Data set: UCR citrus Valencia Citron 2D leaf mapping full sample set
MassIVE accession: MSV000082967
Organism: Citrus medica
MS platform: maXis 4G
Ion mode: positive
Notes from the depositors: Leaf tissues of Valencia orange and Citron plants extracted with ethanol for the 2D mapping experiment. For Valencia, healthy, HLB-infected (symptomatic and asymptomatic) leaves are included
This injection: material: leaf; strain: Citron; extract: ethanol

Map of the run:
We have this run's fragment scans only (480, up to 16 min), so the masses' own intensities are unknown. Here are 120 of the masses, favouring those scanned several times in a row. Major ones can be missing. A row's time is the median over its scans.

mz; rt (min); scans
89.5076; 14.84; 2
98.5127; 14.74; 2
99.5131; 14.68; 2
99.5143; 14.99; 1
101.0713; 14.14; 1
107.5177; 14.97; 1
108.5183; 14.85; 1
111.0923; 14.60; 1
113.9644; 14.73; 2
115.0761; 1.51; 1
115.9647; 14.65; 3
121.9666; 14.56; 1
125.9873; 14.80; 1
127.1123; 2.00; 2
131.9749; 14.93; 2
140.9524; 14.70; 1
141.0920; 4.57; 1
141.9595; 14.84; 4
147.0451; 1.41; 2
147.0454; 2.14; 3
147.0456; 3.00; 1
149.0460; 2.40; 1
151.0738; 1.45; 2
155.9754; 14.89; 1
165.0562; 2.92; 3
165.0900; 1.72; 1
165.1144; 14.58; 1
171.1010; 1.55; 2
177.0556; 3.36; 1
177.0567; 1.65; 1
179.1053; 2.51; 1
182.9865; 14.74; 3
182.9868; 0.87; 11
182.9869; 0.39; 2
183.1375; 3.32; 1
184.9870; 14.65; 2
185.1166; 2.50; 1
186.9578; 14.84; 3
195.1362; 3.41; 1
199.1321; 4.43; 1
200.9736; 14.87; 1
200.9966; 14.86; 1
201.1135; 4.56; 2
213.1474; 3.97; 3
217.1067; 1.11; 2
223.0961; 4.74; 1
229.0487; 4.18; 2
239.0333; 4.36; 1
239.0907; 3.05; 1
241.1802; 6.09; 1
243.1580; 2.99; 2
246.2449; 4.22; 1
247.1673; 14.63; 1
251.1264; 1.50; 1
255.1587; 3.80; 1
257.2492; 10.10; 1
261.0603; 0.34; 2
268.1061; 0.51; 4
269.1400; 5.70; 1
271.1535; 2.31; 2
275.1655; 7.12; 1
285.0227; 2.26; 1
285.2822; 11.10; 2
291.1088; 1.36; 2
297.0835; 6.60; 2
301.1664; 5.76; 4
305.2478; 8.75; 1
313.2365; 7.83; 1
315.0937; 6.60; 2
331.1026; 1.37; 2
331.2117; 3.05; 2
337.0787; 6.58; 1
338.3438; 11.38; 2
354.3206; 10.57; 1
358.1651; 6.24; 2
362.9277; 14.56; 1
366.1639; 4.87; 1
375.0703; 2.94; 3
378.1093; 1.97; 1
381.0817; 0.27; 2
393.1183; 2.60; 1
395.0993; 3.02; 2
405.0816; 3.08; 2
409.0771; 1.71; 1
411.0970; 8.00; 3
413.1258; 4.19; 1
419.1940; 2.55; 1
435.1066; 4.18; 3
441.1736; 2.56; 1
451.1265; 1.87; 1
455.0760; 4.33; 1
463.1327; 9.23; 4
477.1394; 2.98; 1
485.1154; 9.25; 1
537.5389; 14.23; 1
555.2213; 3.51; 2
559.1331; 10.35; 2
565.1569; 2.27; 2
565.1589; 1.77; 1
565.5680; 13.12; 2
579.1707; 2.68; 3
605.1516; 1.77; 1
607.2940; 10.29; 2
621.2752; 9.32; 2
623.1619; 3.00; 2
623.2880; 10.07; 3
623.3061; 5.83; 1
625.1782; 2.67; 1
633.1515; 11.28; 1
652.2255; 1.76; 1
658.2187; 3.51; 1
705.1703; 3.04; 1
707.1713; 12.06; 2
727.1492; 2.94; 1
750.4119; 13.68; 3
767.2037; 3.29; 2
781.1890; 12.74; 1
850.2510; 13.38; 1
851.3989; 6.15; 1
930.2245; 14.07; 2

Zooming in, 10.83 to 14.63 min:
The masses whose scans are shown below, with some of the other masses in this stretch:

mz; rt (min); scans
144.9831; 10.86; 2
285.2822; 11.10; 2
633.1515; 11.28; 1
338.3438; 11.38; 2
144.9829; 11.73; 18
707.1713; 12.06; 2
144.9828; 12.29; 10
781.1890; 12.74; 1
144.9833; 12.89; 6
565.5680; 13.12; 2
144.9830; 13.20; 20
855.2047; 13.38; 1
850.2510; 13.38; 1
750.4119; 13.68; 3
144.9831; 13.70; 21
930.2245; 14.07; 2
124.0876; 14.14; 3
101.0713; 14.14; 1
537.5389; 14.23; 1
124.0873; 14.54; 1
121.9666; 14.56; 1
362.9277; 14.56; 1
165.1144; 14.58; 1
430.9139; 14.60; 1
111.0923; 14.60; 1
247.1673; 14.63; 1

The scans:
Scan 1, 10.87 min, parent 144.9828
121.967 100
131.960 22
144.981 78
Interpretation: Best ion formula, uncertain: C5H2N2NaS+. This scan alone may not settle the call. Much of the strong signal is not assigned to this ion.

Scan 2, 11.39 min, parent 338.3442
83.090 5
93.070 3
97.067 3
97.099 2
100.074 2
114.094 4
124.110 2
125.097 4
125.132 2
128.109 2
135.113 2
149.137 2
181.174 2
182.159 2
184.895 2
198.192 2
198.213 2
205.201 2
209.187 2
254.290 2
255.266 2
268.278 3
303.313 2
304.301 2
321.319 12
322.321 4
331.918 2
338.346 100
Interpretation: Precursor loses NH3 to 321.319. Formula: undetermined. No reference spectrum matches.

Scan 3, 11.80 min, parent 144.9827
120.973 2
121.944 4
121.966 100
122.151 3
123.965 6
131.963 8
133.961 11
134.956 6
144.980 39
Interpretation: Reads as inorganic or metal-containing ion.

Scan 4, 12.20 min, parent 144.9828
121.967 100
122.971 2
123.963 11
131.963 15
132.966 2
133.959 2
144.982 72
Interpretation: Reads as inorganic or metal-containing ion. This scan alone may not settle the call.

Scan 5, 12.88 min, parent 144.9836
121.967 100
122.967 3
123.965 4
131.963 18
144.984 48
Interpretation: Reads as inorganic or metal-containing ion.

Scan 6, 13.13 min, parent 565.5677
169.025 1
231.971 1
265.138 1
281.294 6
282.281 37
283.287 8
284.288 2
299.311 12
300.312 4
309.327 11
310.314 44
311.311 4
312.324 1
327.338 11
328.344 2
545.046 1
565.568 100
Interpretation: Ion formula C36H73N2O2+; adduct and structure open.

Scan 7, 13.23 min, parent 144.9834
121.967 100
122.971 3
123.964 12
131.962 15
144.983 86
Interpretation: Reads as inorganic or metal-containing ion.

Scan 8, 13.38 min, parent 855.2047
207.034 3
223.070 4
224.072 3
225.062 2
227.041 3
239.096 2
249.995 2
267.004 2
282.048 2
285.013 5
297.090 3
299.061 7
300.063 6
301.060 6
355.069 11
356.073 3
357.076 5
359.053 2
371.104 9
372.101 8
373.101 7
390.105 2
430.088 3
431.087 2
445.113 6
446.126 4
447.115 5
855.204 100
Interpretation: Best ion formula, uncertain: C42H40NaO18+. This scan alone may not settle the call.
Assigned peaks:
223.070: C13H12NaO2+
227.041: C6H11O9+
299.061: C9H15O11+
855.204: C42H40NaO18+ precursor

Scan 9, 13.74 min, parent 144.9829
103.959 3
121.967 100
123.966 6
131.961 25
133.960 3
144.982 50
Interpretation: Reads as inorganic or metal-containing ion.

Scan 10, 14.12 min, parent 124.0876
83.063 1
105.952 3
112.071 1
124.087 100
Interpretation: Best ion formula, uncertain: C6H10N3+. This scan alone may not settle the call.

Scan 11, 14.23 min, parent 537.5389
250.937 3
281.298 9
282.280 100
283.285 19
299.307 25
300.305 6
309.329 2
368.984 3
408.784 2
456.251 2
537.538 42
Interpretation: Tentatively N-[2-(hexadecanoylamino)ethyl]hexadecanamide, CCCCCCCCCCCCCCCC(=O)NCCNC(=O)CCCCCCCCCCCCCCC or a related isomer (C34H68N2O2, [M+H]+). Class: Fatty Acyls. This scan alone may not settle the call.
Assigned peaks:
282.280: C18H36NO+
299.307: C18H39N2O+
537.538: C34H69N2O2+ precursor

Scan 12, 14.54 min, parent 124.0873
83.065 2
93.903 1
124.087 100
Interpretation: Best ion formula, uncertain: C6H10N3+. Possibly formed in the source.

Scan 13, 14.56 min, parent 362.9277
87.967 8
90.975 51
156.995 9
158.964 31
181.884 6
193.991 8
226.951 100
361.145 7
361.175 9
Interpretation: Reads as salt cluster ion.

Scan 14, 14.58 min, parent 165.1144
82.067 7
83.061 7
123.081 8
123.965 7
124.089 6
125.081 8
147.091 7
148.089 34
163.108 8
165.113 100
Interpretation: Ion formula C8H13N4+; adduct and structure open. This scan alone may not settle the call.

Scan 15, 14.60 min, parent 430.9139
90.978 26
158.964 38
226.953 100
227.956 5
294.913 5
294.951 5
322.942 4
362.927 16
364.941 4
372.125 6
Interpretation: Reads as salt cluster ion.

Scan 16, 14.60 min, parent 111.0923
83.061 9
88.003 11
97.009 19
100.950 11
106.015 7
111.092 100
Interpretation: Best ion formula, uncertain: C6H11N2+. This scan alone may not settle the call.

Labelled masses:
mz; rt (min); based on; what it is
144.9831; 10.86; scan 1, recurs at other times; tentatively C5H2N2NaS+ (the spectrum may be mixed) (perhaps background, or a peak's tail)
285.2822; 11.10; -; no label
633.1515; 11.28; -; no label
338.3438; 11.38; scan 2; no label
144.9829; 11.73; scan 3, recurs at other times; probably an inorganic or metal-containing ion (perhaps background, or a peak's tail)
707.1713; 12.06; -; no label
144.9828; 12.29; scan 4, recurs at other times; probably an inorganic or metal-containing ion (perhaps background, or a peak's tail)
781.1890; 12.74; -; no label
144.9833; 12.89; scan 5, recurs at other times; probably an inorganic or metal-containing ion (perhaps background, or a peak's tail)
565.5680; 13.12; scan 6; probably C36H73N2O2+
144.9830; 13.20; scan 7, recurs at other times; probably an inorganic or metal-containing ion (perhaps background, or a peak's tail)
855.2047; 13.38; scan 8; tentatively C42H40NaO18+
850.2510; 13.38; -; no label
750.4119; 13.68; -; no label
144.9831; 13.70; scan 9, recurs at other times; probably an inorganic or metal-containing ion (perhaps background, or a peak's tail)
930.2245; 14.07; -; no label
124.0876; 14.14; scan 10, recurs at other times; tentatively C6H10N3+ (perhaps background, or a peak's tail)
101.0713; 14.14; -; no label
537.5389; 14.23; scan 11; tentatively N-[2-(hexadecanoylamino)ethyl]hexadecanamide or an isomer, C34H68N2O2 [M+H]+, usually a lab contaminant
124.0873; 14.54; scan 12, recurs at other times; tentatively C6H10N3+ (perhaps background, or a peak's tail)
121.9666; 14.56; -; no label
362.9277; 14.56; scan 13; probably a salt cluster ion
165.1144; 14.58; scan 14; probably C8H13N4+
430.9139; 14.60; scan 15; probably a salt cluster ion
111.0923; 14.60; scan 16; tentatively C6H11N2+
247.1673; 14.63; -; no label